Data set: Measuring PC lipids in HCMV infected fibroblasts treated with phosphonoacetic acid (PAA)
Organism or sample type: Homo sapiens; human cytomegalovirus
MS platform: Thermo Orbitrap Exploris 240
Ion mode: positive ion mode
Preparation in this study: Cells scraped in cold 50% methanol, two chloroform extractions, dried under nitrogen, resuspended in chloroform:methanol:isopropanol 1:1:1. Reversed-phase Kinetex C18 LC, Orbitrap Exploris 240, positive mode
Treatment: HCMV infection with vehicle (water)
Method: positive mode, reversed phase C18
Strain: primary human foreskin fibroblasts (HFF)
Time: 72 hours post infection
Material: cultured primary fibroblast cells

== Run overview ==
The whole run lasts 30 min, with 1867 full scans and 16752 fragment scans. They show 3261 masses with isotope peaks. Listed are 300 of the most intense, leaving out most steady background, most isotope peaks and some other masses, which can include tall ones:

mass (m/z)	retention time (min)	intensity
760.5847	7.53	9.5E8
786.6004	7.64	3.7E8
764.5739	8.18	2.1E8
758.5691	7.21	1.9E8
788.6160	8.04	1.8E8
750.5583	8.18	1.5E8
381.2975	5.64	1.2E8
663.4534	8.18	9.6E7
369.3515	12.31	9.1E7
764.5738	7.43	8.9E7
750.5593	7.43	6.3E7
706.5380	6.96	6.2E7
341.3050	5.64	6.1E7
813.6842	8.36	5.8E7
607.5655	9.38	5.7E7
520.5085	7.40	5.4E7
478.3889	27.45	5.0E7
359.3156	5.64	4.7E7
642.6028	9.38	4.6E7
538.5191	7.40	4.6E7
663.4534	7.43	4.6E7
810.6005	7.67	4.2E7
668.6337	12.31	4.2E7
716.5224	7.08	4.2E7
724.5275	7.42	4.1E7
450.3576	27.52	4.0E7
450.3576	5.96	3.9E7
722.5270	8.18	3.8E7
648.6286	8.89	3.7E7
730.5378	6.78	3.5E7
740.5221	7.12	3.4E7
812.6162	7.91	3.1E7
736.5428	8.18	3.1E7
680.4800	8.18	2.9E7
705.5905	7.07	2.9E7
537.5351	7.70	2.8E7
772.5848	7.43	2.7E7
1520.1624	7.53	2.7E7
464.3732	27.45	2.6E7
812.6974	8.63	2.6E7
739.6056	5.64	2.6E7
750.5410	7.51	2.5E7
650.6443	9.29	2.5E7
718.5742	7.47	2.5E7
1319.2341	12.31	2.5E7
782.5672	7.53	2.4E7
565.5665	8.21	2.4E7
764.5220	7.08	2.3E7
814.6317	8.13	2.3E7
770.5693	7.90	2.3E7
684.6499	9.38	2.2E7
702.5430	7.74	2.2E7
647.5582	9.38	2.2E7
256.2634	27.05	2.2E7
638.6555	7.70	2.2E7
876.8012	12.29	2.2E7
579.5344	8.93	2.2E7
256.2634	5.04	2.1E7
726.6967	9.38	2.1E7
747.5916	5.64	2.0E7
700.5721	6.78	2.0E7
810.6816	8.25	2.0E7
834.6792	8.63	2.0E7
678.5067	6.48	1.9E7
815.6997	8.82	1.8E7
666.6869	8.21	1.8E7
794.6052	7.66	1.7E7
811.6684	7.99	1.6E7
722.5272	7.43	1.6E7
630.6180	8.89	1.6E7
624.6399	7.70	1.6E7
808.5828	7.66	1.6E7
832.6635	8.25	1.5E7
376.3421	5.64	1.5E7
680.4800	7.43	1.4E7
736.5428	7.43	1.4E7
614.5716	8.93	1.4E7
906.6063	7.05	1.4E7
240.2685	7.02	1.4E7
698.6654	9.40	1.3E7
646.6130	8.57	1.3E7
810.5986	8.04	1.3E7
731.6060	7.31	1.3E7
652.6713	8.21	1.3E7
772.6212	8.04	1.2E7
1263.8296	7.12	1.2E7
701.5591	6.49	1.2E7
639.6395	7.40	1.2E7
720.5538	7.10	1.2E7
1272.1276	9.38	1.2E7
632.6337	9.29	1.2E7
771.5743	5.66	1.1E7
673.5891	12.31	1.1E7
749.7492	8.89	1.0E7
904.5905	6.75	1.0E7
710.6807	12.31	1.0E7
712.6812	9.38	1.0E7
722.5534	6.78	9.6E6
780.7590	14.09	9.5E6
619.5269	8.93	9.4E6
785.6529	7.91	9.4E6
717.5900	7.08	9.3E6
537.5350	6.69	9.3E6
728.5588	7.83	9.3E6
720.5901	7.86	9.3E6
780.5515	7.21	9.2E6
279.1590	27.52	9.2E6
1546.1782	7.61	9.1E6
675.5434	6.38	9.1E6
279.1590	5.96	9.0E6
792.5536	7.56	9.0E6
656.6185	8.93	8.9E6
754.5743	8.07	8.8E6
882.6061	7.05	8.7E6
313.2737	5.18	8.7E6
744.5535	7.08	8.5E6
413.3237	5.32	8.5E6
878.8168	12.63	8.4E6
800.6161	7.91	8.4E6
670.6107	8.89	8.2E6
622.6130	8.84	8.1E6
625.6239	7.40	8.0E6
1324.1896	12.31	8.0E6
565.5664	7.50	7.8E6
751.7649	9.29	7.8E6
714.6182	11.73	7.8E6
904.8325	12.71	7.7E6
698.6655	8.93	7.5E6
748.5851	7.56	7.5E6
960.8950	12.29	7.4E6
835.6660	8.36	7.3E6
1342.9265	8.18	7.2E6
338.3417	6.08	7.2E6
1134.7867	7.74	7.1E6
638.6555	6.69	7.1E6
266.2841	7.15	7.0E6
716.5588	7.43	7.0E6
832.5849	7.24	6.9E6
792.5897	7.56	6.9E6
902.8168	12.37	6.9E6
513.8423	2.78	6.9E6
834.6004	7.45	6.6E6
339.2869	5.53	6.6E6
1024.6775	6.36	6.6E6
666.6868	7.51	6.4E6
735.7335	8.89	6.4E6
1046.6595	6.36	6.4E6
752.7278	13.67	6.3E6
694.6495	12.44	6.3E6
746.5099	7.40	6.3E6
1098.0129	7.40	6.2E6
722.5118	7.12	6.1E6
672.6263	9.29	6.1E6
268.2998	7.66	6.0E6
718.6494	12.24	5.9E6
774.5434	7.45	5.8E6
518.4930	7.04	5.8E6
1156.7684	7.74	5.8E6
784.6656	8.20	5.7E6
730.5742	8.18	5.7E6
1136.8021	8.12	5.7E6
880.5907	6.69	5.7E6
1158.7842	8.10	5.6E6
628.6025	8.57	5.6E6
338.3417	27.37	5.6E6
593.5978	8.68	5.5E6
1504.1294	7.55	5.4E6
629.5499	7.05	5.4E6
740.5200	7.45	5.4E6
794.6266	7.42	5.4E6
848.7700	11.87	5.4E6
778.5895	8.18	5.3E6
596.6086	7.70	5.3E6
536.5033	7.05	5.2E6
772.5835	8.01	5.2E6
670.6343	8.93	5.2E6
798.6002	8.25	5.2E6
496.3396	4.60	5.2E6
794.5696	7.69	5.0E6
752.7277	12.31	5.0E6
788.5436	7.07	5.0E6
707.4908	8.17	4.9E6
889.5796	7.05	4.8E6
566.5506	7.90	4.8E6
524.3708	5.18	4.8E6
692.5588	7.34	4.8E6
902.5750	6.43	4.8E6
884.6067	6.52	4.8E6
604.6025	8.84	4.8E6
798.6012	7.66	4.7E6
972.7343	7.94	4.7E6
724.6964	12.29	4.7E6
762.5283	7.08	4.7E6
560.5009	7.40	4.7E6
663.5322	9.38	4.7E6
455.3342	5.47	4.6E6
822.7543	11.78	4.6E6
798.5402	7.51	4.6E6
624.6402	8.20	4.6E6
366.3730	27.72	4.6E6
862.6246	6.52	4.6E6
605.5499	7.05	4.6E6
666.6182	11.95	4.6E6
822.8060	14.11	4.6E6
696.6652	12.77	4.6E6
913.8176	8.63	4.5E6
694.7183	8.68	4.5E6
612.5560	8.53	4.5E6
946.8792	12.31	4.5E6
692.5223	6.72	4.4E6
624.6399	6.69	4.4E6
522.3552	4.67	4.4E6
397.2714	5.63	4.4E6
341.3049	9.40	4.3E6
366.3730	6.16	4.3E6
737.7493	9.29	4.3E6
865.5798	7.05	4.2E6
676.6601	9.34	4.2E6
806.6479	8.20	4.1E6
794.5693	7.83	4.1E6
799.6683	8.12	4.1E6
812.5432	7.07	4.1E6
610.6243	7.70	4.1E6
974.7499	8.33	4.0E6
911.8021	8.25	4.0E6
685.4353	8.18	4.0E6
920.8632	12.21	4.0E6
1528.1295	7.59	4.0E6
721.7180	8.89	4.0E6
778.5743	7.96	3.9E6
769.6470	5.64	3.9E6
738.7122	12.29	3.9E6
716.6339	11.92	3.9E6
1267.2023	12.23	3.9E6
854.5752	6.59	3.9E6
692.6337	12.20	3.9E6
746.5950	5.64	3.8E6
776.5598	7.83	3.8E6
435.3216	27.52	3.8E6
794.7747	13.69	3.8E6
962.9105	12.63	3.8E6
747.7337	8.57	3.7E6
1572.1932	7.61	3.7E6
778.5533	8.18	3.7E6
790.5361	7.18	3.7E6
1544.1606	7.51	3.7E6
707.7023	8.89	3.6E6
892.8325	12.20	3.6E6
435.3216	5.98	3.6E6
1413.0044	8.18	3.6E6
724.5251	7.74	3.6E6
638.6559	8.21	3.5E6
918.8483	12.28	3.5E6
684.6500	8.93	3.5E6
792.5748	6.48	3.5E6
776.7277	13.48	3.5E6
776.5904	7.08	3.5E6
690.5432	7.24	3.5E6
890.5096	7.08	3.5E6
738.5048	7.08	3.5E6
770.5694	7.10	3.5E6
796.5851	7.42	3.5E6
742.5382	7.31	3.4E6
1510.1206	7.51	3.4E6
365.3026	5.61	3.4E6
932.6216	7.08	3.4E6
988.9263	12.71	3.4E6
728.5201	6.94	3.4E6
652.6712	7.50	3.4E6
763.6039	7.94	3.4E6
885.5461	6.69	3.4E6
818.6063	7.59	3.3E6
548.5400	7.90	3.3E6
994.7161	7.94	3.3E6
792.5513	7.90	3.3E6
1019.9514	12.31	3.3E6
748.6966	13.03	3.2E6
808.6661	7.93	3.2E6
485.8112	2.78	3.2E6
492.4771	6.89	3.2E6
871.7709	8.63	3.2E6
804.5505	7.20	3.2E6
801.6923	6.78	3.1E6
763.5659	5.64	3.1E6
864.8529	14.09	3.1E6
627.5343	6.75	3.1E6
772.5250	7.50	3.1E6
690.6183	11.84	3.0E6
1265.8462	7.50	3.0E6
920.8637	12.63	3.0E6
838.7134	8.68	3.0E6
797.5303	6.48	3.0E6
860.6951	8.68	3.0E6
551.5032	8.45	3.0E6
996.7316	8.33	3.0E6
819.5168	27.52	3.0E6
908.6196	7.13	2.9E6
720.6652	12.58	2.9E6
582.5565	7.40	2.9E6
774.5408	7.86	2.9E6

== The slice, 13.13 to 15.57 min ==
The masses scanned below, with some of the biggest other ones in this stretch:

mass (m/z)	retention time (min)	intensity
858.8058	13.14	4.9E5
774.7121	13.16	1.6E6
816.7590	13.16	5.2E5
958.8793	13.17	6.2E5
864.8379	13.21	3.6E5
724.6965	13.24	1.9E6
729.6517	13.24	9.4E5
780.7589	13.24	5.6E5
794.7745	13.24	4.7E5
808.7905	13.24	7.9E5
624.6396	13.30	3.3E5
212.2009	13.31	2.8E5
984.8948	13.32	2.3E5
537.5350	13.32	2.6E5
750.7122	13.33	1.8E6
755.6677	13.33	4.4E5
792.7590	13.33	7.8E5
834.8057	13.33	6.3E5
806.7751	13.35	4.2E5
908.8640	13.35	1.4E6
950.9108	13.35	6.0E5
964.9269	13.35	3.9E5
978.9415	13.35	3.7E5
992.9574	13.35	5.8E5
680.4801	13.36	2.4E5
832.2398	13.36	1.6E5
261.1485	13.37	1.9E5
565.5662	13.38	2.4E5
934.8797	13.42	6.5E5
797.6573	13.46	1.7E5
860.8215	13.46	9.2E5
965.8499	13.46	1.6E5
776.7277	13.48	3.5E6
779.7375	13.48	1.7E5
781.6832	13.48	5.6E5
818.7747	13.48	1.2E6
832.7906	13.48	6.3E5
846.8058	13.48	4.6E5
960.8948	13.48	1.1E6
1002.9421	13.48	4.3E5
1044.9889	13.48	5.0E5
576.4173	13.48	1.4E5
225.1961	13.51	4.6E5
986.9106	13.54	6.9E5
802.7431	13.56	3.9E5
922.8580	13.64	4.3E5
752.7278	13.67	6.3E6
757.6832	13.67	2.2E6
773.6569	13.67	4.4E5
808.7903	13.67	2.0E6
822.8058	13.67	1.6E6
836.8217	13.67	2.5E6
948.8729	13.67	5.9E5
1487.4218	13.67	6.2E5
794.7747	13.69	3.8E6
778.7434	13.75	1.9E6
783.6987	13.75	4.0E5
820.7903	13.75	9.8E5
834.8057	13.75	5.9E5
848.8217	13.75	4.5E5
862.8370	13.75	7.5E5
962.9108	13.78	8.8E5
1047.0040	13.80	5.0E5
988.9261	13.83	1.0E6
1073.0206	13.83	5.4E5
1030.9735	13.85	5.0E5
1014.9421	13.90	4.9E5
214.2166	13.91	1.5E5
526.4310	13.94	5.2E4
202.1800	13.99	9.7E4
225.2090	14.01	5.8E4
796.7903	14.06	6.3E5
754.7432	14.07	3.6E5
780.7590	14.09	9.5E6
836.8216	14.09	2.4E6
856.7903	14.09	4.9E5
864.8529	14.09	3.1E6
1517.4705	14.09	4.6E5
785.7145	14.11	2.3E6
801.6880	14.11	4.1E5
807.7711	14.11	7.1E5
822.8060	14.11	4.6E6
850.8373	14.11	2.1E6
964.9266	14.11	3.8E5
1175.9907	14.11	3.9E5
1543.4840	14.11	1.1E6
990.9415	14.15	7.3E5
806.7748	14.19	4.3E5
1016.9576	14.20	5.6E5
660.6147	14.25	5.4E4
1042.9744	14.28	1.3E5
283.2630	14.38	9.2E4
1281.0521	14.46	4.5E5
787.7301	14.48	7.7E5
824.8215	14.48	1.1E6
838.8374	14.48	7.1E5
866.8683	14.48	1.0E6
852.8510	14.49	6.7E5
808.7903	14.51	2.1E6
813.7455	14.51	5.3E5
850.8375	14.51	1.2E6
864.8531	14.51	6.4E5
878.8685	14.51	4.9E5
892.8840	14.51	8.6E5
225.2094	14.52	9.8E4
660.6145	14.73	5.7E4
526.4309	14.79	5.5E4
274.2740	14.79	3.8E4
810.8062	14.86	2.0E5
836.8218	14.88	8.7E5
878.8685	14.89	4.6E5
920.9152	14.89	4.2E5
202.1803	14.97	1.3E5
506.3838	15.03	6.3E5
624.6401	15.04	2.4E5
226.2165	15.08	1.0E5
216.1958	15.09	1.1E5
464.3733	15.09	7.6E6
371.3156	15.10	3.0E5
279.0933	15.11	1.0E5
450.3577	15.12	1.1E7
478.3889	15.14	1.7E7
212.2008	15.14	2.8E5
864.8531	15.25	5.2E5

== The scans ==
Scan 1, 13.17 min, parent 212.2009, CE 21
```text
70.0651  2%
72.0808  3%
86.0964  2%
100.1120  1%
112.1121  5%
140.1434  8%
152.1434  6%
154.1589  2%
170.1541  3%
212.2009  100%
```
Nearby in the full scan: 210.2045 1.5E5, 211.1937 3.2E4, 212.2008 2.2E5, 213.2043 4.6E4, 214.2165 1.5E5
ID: The ion is C13H26NO+.
Peak assignments: 212.2009 = C13H26NO+ (precursor); 170.1541 = C10H20NO+ (C3H6 lost); 154.1589 = C10H20N+ (C3H6O lost); 152.1434 = C10H18N+ (C3H8O lost); 140.1434 = C9H18N+ (C4H8O lost); 112.1121 = C7H14N+; 100.1120 = C6H14N+; 86.0964 = C5H12N+; 72.0808 = C4H10N+; 70.0651 = C4H8N+

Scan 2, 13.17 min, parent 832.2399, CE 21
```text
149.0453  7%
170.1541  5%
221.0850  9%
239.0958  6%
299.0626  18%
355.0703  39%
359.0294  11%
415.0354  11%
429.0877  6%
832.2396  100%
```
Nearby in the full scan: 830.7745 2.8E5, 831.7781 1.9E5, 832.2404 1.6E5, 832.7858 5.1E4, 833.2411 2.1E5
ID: No confident formula. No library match. The spectrum may be mixed.

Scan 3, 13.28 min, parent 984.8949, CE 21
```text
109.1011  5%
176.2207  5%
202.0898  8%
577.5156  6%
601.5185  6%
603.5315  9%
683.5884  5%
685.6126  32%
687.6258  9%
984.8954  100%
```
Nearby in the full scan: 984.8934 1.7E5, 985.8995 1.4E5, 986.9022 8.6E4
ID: Level 3: TG 60:4 | C63H114O6 | [M+NH4]+.
Peak assignments: 984.8954 = C63H118NO6+ (precursor); 685.6126 = C45H81O4+; 601.5185 = C39H69O4+; 109.1011 = C8H13+

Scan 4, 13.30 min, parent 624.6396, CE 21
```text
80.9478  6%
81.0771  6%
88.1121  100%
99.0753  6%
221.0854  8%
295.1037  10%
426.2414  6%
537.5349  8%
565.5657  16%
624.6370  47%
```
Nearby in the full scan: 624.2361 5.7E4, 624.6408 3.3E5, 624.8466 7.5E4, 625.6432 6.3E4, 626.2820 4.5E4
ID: Losses from the precursor: C3H9N to 565.5657. No confident formula. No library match.

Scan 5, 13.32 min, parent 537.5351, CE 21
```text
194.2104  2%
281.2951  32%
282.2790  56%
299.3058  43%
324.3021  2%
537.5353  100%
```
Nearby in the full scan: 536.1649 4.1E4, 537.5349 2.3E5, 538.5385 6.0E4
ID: [M+H]+ of C34H68N2O2; probably N-[2-(hexadecanoylamino)ethyl]hexadecanamide, CCCCCCCCCCCCCCCC(=O)NCCNC(=O)CCCCCCCCCCCCCCC or a near isomer. Likely class: Fatty Acyls.
Peak assignments: 537.5353 = C34H69N2O2+ (precursor); 299.3058 = C18H39N2O+; 282.2790 = C18H36NO+; 281.2951 = C18H37N2+

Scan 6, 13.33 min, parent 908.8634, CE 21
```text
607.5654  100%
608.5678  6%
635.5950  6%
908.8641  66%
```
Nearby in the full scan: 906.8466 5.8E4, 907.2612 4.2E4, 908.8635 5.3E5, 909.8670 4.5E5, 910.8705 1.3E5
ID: [M+NH4]+ of TG 54:0, C57H110O6 (rule-based lipid annotation). Sum composition; the individual chains are not resolved.
Peak assignments: 908.8641 = C57H114NO6+ (precursor); 607.5654 = C39H75O4+

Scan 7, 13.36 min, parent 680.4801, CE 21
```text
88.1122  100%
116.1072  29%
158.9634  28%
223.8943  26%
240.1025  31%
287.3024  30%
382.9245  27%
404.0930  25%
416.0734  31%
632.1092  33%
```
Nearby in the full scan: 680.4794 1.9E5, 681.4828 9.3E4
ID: The ion is C42H67NO4P+. Another ion of the same compound would help confirm this. Much of the strong signal is not assigned to this ion.

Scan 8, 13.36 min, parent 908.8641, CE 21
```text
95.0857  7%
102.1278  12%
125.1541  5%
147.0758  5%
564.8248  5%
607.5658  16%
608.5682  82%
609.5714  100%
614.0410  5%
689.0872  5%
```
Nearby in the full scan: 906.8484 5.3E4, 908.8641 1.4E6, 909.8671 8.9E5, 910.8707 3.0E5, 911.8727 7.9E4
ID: The ion is C57H114NO6+.

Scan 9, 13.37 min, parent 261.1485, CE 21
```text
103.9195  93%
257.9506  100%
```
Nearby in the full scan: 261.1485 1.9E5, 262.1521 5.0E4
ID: Ion formula probably C16H21O3+. A better scan would help confirm this.

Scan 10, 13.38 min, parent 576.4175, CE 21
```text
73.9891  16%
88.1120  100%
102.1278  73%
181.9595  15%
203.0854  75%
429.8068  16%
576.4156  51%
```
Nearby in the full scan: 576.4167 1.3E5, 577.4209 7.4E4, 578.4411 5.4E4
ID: Tentative formulas, best first: C34H59NO4P+, score 0.82. Assuming C34H59NO4P+: fragments: 203.0854 C16H11+, 102.1278 C6H16N+, 88.1120 C5H14N+. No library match.

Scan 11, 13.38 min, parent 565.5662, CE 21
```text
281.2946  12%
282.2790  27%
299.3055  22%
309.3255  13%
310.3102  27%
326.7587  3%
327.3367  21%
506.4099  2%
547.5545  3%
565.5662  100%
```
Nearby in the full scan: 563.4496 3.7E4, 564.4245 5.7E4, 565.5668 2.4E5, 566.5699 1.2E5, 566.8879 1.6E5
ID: [M+H]+ of C36H72N2O2; probably N-[2-(hexadecanoylamino)ethyl]octadecanamide, CCCCCCCCCCCCCCCCCC(=O)NCCNC(=O)CCCCCCCCCCCCCCC or a near isomer.
Peak assignments: 565.5662 = C36H73N2O2+ (precursor); 547.5545 = C36H71N2O+ (H2O lost); 327.3367 = C20H43N2O+; 310.3102 = C20H40NO+; 309.3255 = C20H41N2+; 299.3055 = C18H39N2O+; 282.2790 = C18H36NO+; 281.2946 = C18H37N2+

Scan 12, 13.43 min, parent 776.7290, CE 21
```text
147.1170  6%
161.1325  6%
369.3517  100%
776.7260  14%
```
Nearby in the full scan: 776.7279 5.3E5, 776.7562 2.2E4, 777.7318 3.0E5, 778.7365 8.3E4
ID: A weak lead: CE 26:3, C53H90O2, [M+NH4]+.
Peak assignments: 776.7260 = C53H94NO2+ (precursor); 369.3517 = C27H45+; 161.1325 = C12H17+; 147.1170 = C11H15+

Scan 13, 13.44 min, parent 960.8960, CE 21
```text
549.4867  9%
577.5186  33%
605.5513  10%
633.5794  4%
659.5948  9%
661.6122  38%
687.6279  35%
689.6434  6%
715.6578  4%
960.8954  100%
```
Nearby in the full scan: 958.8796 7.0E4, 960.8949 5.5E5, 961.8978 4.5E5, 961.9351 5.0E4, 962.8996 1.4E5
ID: triacylglycerol; TG 58:2; C61H114O6; [M+NH4]+.
Peak assignments: 960.8954 = C61H118NO6+ (precursor); 715.6578 = C47H87O4+; 689.6434 = C45H85O4+; 687.6279 = C45H83O4+; 661.6122 = C43H81O4+; 605.5513 = C39H73O4+; 577.5186 = C37H69O4+; 549.4867 = C35H65O4+

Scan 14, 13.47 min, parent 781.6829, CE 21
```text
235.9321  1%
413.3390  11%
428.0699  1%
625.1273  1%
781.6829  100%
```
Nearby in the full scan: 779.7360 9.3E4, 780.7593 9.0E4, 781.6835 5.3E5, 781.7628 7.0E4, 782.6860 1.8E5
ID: Elutes with scan 12, and the two masses fit one molecule, C53H90O2, as [M+NH4]+ there and [M+Na]+ here. A weak lead: CE 26:3, C53H90O2, [M+Na]+. Another ion of the same compound would help confirm this.
Peak assignments: 781.6829 = C53H90NaO2+ (precursor); 413.3390 = C26H46NaO2+

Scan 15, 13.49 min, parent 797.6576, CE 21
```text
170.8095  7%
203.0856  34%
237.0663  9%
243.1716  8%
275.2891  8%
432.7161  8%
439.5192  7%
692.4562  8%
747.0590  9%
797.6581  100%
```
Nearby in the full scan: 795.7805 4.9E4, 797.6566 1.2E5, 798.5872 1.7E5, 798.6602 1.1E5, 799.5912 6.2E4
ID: Appears at about the same time as scan 12, and together they fit one molecule, C53H90O2, as [M+NH4]+ there and [M+K]+ here. The ion is then C53H90KO2+.

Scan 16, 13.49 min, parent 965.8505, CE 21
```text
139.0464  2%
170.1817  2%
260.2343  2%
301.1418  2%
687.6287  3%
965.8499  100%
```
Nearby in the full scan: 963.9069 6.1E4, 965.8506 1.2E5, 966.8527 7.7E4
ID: Appears at about the same time as scan 13, and together they fit one molecule, C61H114O6, as [M+NH4]+ there and [M+Na]+ here. So this ion is probably C61H114NaO6+.
Peak assignments: 965.8499 = C61H114NaO6+ (precursor); 687.6287 = C45H83O4+; 301.1418 = C16H22NaO4+

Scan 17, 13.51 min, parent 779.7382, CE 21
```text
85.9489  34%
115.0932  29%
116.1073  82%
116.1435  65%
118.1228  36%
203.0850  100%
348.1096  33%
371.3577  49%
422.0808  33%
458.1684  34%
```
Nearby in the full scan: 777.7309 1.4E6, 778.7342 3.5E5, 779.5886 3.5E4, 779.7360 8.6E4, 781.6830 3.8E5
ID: Ion formula probably C52H95N2O2+. Another ion of the same compound would help confirm this.
Peak assignments: 203.0850 = C16H11+; 118.1228 = C6H16NO+; 116.1435 = C7H18N+; 116.1073 = C6H14NO+

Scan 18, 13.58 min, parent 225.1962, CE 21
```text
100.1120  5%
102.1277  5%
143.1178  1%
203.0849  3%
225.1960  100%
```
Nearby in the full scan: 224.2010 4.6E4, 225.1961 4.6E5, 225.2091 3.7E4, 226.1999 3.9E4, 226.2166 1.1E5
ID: Ion formula probably C13H25N2O+.
Peak assignments: 225.1960 = C13H25N2O+ (precursor); 143.1178 = C7H15N2O+ (C6H10 lost); 102.1277 = C6H16N+; 100.1120 = C6H14N+
Possible structures for C13H24N2O [M+H]+ (probability): Dicyclohexylurea, O=C(NC1CCCCC1)NC1CCCCC1 0.21; other 0.79

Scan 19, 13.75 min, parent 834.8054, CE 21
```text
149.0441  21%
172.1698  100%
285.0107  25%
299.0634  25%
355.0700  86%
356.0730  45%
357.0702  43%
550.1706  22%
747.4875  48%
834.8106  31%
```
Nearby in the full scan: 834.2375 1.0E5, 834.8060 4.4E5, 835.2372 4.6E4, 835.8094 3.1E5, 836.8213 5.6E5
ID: No confident formula. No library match.

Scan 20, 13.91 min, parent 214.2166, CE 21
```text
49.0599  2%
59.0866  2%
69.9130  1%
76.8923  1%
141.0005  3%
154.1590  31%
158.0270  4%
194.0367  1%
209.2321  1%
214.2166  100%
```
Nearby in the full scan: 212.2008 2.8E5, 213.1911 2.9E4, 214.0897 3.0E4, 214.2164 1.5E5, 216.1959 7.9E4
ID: Ion formula probably C13H28NO+. A better scan would help confirm this.
Peak assignments: 214.2166 = C13H28NO+ (precursor); 154.1590 = C10H20N+ (C3H8O lost)

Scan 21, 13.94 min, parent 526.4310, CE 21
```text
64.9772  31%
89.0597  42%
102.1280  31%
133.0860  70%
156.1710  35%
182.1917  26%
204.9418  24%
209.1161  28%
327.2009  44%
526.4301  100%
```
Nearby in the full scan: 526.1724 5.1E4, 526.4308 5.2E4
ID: Ion formula probably C27H60NO8+. This spectrum alone may not be enough to confirm it.
Peak assignments: 526.4301 = C27H60NO8+ (precursor); 327.2009 = C14H31O8+

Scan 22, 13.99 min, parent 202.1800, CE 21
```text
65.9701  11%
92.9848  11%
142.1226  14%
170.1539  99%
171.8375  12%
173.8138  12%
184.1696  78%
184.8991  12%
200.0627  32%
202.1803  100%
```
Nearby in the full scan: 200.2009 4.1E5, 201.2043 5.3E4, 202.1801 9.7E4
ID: Ion C11H24NO2+, likely [M+H]+ of C11H23NO2; structure open. A better scan would help confirm this.
Peak assignments: 202.1803 = C11H24NO2+ (precursor); 184.1696 = C11H22NO+ (H2O lost); 170.1539 = C10H20NO+ (CH4O lost); 142.1226 = C8H16NO+ (C3H8O lost)
Possible structures for C11H23NO2 [M+H]+ (probability): 11-aminoundecanoicacid, NCCCCCCCCCCC(=O)O 0.20; other 0.80

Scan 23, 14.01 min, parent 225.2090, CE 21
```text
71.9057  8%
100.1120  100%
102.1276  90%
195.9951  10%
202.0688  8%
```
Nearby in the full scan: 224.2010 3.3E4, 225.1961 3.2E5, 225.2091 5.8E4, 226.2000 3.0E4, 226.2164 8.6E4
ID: No confident formula. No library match. The spectrum may be mixed.

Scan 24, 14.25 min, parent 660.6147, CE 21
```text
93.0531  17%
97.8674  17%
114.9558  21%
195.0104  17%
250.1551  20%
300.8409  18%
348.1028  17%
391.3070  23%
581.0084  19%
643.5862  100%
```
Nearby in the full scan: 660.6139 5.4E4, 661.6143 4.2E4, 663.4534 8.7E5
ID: Tentative formulas, best first: C39H82NO6+, score 0.14. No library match.

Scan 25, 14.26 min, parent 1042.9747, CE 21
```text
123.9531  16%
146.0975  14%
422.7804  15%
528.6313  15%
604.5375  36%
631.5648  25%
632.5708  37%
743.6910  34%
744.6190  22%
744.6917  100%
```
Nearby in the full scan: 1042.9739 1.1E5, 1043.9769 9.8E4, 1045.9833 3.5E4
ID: Ion formula probably C67H128NO6+.

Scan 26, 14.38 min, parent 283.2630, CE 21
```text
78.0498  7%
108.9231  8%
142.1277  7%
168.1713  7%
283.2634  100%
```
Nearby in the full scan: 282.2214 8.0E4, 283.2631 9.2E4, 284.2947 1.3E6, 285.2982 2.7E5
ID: Ion formula probably C18H35O2+.

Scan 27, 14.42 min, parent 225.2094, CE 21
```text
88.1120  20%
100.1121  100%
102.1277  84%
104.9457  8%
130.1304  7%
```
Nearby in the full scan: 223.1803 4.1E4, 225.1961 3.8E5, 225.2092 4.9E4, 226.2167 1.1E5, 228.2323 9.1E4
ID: No confident formula. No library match. The spectrum may be mixed.

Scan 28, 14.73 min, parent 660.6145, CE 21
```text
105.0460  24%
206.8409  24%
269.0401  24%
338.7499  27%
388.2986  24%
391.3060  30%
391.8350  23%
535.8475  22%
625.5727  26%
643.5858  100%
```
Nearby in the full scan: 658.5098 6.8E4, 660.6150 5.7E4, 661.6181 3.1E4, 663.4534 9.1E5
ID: Reads as inorganic or metal-containing ion.

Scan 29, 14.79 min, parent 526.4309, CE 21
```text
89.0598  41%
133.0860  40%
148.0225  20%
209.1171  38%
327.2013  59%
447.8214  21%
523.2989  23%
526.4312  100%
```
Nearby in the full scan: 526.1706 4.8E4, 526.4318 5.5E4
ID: Ion formula probably C27H60NO8+. This spectrum alone may not be enough to confirm it.
Peak assignments: 526.4312 = C27H60NO8+ (precursor); 327.2013 = C14H31O8+; 209.1171 = C12H17O3+
Possible structures for C27H56O8 [M+NH4]+ (probability): CCCCCCCCCCCCCOCCOCCOCCOCCOCCOCCOCCO 0.19; CCCCCCCCCCCC(C)OCCOCCOCCOCCOCCOCCOCCO (in silico) 0.05; other 0.76

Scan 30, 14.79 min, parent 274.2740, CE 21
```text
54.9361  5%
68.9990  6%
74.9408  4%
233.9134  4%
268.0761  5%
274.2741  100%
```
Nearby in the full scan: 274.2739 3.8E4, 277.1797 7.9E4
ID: Ion formula probably C16H36NO2+.

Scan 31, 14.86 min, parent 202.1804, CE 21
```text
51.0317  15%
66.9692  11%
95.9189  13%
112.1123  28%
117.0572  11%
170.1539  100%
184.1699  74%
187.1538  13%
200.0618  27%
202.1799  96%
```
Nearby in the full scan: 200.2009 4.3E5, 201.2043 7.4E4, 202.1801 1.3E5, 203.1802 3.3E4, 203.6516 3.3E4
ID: Ion formula probably C11H24NO2+. This spectrum alone may not be enough to confirm it.
Peak assignments: 202.1799 = C11H24NO2+ (precursor); 184.1699 = C11H22NO+ (H2O lost); 170.1539 = C10H20NO+ (CH4O lost); 112.1123 = C7H14N+ (C4H10O2 lost)
Possible structures for C11H23NO2 [M+H]+ (probability): 11-aminoundecanoicacid, NCCCCCCCCCCC(=O)O 0.16; other 0.84

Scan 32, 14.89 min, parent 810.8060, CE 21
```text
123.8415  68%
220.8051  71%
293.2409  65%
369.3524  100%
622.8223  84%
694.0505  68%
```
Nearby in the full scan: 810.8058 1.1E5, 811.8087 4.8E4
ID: Tentatively CCCCCCCCCCCCCCCCCCCCCCCCCCCC(=O)OC1CCC2(C)C(=CCC3C2CCC2(C)C(C(C)CCCC(C)C)CCC32)C1 or a related isomer (C55H100O2, [M+NH4]+). Much of the strong signal is not assigned to this ion.

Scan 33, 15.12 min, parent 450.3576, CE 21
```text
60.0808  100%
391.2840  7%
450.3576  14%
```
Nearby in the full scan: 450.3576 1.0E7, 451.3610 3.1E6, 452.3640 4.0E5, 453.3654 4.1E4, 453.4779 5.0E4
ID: The ion is C27H48NO4+.
Peak assignments: 450.3576 = C27H48NO4+ (precursor); 391.2840 = C24H39O4+ (C3H9N lost); 60.0808 = C3H10N+

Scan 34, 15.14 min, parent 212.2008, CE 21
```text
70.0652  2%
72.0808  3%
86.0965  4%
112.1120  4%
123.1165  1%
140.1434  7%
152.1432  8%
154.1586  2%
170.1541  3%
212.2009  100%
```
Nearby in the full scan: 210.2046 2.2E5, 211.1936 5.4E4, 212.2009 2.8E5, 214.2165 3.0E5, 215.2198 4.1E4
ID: The ion is C13H26NO+.
Peak assignments: 212.2009 = C13H26NO+ (precursor); 170.1541 = C10H20NO+ (C3H6 lost); 154.1586 = C10H20N+ (C3H6O lost); 152.1432 = C10H18N+ (C3H8O lost); 140.1434 = C9H18N+ (C4H8O lost); 123.1165 = C9H15+ (C4H11NO lost); 112.1120 = C7H14N+; 86.0965 = C5H12N+; 72.0808 = C4H10N+; 70.0652 = C4H8N+

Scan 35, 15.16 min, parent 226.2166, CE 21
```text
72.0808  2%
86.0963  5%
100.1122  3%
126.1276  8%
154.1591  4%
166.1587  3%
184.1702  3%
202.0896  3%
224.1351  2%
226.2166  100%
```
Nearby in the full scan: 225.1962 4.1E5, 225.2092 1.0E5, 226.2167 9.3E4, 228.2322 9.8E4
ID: Ion formula probably C14H28NO+.
Peak assignments: 226.2166 = C14H28NO+ (precursor); 184.1702 = C11H22NO+ (C3H6 lost); 166.1587 = C11H20N+ (C3H8O lost); 154.1591 = C10H20N+ (C4H8O lost); 126.1276 = C8H16N+; 100.1122 = C6H14N+; 86.0963 = C5H12N+; 72.0808 = C4H10N+
Possible structures for C14H27NO [M+H]+ (probability): 2-[[cyclopropylmethyl(propyl)amino]methyl]-2-methylpentanal, CCCN(CC1CC1)CC(C)(C=O)CCC 0.16; 2,3,4-tri(propan-2-yl)-6,7-dihydro-5H-1,4-oxazepine, CC(C)C1=C(C(C)C)N(C(C)C)CCCO1 0.05; other 0.79

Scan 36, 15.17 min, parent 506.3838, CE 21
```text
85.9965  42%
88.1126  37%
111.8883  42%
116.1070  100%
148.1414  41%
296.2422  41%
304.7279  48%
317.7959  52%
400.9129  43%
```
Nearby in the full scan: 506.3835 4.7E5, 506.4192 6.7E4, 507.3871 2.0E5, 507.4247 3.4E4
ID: Ion formula probably C30H52NO5+. Much of the strong signal is not assigned to this ion.

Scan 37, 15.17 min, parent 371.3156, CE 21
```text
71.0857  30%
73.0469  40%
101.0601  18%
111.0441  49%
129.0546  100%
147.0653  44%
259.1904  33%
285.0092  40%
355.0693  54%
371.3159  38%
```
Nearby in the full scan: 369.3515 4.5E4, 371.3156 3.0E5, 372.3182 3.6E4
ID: [M+H]+ of C22H42O4, probably Di(2-ethylhexyl) adipate, CCCCC(CC)COC(=O)CCCCC(=O)OCC(CC)CCCC. Likely class: Fatty Acyls.
Peak assignments: 371.3159 = C22H43O4+ (precursor); 259.1904 = C14H27O4+; 147.0653 = C6H11O4+; 129.0546 = C6H9O3+; 111.0441 = C6H7O2+; 101.0601 = C5H9O2+; 71.0857 = C5H11+
Possible structures for C22H42O4 [M+H]+ (probability): Di(2-ethylhexyl) adipate, CCCCC(CC)COC(=O)CCCCC(=O)OCC(CC)CCCC 0.88; Dioctyl adipate, CCCCCCCCOC(=O)CCCCC(=O)OCCCCCCCC 0.03; other 0.09

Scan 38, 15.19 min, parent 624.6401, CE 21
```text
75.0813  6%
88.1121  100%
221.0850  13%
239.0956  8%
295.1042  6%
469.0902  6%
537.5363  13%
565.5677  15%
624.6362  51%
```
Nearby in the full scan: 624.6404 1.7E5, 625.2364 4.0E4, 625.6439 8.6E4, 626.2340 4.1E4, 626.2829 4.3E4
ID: Losses from the precursor: C3H9N to 565.5677. Tentative formulas, best first: C39H82N3O2+, score 0.38. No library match.

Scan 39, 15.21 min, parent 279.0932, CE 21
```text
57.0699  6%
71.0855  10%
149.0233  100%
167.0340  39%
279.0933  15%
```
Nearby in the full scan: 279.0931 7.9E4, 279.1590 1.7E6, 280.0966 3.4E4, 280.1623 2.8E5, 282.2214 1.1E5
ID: No confident formula. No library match. The spectrum may be mixed.

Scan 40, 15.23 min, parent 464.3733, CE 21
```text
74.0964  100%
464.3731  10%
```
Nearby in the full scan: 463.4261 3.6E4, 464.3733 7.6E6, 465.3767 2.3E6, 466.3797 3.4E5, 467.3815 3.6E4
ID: Ion formula probably C28H50NO4+.
Peak assignments: 464.3731 = C28H50NO4+ (precursor); 74.0964 = C4H12N+

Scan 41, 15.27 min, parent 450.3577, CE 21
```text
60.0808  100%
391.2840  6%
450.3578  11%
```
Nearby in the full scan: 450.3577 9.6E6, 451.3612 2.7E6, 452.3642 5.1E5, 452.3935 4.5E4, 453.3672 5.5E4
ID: The ion is C27H48NO4+.
Peak assignments: 450.3578 = C27H48NO4+ (precursor); 391.2840 = C24H39O4+ (C3H9N lost); 60.0808 = C3H10N+

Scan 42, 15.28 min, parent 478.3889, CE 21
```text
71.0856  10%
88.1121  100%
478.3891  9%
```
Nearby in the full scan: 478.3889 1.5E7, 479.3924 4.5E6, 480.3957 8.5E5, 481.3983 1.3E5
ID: Ion formula probably C29H52NO4+.
Peak assignments: 478.3891 = C29H52NO4+ (precursor); 88.1121 = C5H14N+; 71.0856 = C5H11+

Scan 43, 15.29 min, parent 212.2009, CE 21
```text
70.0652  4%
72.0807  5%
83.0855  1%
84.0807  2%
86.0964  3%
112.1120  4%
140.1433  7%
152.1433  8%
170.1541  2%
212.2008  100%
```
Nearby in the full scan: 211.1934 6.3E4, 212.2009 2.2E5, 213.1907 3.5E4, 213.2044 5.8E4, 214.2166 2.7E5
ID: The ion is C13H26NO+.
Peak assignments: 212.2008 = C13H26NO+ (precursor); 170.1541 = C10H20NO+ (C3H6 lost); 152.1433 = C10H18N+ (C3H8O lost); 140.1433 = C9H18N+ (C4H8O lost); 112.1120 = C7H14N+; 86.0964 = C5H12N+; 84.0807 = C5H10N+; 83.0855 = C6H11+; 72.0807 = C4H10N+; 70.0652 = C4H8N+

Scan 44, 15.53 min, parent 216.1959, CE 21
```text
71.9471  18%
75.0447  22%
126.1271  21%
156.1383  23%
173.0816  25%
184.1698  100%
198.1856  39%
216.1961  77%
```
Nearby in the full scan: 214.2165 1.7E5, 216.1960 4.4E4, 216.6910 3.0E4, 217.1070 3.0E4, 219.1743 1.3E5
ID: Ion C12H26NO2+, likely [M+H]+ of C12H25NO2; structure open.
Peak assignments: 216.1961 = C12H26NO2+ (precursor); 198.1856 = C12H24NO+ (H2O lost); 184.1698 = C11H22NO+ (CH4O lost); 156.1383 = C9H18NO+ (C3H8O lost); 126.1271 = C8H16N+ (C4H10O2 lost); 75.0447 = C3H7O2+

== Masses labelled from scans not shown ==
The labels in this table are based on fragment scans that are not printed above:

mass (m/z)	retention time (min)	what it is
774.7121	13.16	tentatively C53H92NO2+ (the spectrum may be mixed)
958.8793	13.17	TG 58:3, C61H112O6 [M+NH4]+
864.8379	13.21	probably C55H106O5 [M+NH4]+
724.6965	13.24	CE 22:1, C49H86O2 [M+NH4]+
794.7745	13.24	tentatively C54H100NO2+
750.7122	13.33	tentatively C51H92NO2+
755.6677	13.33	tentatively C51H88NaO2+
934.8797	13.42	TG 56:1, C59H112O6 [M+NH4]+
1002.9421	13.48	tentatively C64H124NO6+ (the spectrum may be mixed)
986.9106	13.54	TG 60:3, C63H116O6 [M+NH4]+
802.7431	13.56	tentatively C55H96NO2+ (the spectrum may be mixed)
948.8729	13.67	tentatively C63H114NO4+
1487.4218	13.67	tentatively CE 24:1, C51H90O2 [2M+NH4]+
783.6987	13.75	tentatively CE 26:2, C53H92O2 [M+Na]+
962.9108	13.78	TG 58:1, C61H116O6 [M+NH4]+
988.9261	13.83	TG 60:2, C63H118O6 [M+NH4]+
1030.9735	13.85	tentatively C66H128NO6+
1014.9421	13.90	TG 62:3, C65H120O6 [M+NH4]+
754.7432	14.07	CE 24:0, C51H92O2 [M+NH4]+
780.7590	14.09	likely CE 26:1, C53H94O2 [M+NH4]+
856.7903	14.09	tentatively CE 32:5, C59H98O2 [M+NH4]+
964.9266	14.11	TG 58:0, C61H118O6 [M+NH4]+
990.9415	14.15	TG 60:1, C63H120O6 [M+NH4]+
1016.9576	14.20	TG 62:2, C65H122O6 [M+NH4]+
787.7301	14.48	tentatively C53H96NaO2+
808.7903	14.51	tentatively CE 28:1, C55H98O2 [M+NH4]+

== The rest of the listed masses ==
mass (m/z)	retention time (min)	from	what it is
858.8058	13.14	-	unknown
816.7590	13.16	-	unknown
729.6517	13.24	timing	probably [M+Na]+ of the molecule that gives 724.6965 (CE 22:1)
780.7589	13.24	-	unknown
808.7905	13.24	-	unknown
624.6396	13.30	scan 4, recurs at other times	unknown (perhaps background, or a peak's tail)
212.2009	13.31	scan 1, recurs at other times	C13H26NO+ (perhaps background, or a peak's tail)
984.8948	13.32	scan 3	TG 60:4, C63H114O6 [M+NH4]+
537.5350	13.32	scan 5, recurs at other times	likely N-[2-(hexadecanoylamino)ethyl]hexadecanamide or an isomer, C34H68N2O2 [M+H]+, usually a lab contaminant (perhaps background, or a peak's tail)
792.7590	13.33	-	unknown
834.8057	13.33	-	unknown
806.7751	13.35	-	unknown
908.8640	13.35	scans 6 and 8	TG 54:0, C57H110O6 [M+NH4]+
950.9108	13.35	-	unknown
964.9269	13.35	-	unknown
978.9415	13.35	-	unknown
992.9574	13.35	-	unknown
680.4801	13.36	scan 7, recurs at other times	probably C42H67NO4P+ (the spectrum may be mixed) (perhaps background, or a peak's tail)
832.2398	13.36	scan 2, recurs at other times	unknown (perhaps background, or a peak's tail)
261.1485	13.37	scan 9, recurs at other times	tentatively C16H21O3+ (perhaps background, or a peak's tail)
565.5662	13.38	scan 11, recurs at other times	likely N-[2-(hexadecanoylamino)ethyl]octadecanamide or an isomer, C36H72N2O2 [M+H]+, usually a lab contaminant (perhaps background, or a peak's tail)
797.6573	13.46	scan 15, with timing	probably [M+K]+ of the molecule that gives 776.7277 (tentatively CE 26:3)
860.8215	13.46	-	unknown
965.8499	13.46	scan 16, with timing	probably [M+Na]+ of the molecule that gives 960.8948 (TG 58:2)
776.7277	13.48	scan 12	tentatively CE 26:3, C53H90O2 [M+NH4]+
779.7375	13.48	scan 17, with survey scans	probably an isotope peak of 776.7277, and not the ion that its scan alone suggests
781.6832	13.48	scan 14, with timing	probably [M+Na]+ of the molecule that gives 776.7277 (tentatively CE 26:3)
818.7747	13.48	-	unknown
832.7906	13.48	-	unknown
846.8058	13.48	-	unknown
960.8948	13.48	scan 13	TG 58:2, C61H114O6 [M+NH4]+
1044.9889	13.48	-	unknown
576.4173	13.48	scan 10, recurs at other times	unknown (perhaps background, or a peak's tail)
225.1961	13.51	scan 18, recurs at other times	tentatively C13H25N2O+ (perhaps background, or a peak's tail)
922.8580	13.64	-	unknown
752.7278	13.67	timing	probably [M+NH4]+ of the molecule that gives 1487.4218 (tentatively CE 24:1)
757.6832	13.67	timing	probably [M+Na]+ of the molecule that gives 1487.4218 (tentatively CE 24:1)
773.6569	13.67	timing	probably [M+K]+ of the molecule that gives 1487.4218 (tentatively CE 24:1)
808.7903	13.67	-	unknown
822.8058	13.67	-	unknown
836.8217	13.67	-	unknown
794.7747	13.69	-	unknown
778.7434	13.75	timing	probably [M+NH4]+ of the molecule that gives 783.6987 (tentatively CE 26:2)
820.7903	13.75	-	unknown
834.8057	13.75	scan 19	unknown
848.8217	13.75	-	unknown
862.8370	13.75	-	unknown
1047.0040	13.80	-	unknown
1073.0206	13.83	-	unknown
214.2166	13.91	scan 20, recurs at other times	tentatively C13H28NO+ (perhaps background, or a peak's tail)
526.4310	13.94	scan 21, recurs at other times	tentatively C27H60NO8+ (perhaps background, or a peak's tail)
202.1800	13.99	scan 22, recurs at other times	probably C11H23NO2 [M+H]+ (perhaps background, or a peak's tail)
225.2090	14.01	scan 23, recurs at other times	unknown (perhaps background, or a peak's tail)
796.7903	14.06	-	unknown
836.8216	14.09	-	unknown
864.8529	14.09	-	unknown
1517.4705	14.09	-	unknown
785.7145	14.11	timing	probably [M+Na]+ of the molecule that gives 780.7590 (likely CE 26:1)
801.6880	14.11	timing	probably [M+K]+ of the molecule that gives 780.7590 (likely CE 26:1)
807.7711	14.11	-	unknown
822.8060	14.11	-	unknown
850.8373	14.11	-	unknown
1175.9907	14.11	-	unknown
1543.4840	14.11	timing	probably [2M+NH4]+ of the molecule that gives 780.7590 (likely CE 26:1)
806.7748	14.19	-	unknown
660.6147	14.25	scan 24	unknown
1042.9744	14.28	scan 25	tentatively C67H128NO6+
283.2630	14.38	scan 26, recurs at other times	tentatively C18H35O2+ (perhaps background, or a peak's tail)
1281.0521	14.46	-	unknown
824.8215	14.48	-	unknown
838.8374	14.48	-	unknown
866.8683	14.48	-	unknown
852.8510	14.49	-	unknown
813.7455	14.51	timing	probably [M+Na]+ of the molecule that gives 808.7903 (tentatively CE 28:1)
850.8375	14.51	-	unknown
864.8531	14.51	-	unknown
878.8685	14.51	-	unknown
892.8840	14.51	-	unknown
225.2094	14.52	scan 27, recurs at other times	unknown (perhaps background, or a peak's tail)
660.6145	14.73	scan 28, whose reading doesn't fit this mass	unknown
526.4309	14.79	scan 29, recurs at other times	tentatively C27H60NO8+ (perhaps background, or a peak's tail)
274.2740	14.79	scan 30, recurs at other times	tentatively C16H36NO2+ (perhaps background, or a peak's tail)
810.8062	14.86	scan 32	tentatively CCCCCCCCCCCCCCCCCCCCCCCCCCCC(=O)OC1CCC2(C)C(=CCC3C2CCC2(C)C(C(C)CCCC(C)C)CCC32)C1 or an isomer, C55H100O2 [M+NH4]+ (the spectrum may be mixed)
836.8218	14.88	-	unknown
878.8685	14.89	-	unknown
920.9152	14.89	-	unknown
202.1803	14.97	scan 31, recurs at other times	tentatively C11H24NO2+ (perhaps background, or a peak's tail)
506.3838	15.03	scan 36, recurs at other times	tentatively C30H52NO5+ (the spectrum may be mixed) (perhaps background, or a peak's tail)
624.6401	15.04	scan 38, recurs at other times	unknown (perhaps background, or a peak's tail)
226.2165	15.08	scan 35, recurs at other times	tentatively C14H28NO+ (perhaps background, or a peak's tail)
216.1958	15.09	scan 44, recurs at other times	probably C12H25NO2 [M+H]+ (perhaps background, or a peak's tail)
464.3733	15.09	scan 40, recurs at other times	tentatively C28H50NO4+ (perhaps background, or a peak's tail)
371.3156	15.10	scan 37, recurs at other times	likely Di(2-ethylhexyl) adipate, C22H42O4 [M+H]+, usually a lab contaminant (perhaps background, or a peak's tail)
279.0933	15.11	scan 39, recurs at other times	unknown (perhaps background, or a peak's tail)
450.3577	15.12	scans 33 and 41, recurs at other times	C27H48NO4+ (perhaps background, or a peak's tail)
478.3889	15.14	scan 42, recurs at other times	tentatively C29H52NO4+ (perhaps background, or a peak's tail)
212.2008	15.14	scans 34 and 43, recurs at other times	C13H26NO+ (perhaps background, or a peak's tail)
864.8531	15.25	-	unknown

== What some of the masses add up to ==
- At 13.24 min, 2 masses probably come from one molecule, CE 22:1 (C49H86O2): 724.6965 [M+NH4]+ and 729.6517 [M+Na]+.
- At 13.48 min, 2 masses probably come from one molecule, TG 58:2 (C61H114O6): 960.8948 [M+NH4]+ and 965.8499 [M+Na]+.
- At 13.48 min, 3 masses probably come from one molecule, tentatively CE 26:3 (C53H90O2): 776.7277 [M+NH4]+, 781.6832 [M+Na]+ and 797.6573 [M+K]+.
- At 13.67 min, 4 masses probably come from one molecule, tentatively CE 24:1 (C51H90O2): 1487.4218 [2M+NH4]+, 757.6832 [M+Na]+, 752.7278 [M+NH4]+ and 773.6569 [M+K]+.
- At 13.75 min, 2 masses probably come from one molecule, tentatively CE 26:2 (C53H92O2): 783.6987 [M+Na]+ and 778.7434 [M+NH4]+.
- At 14.09 min, 4 masses probably come from one molecule, likely CE 26:1 (C53H94O2): 780.7590 [M+NH4]+, 785.7145 [M+Na]+, 801.6880 [M+K]+ and 1543.4840 [2M+NH4]+.
- At 14.51 min, 2 masses probably come from one molecule, tentatively CE 28:1 (C55H98O2): 808.7903 [M+NH4]+ and 813.7455 [M+Na]+.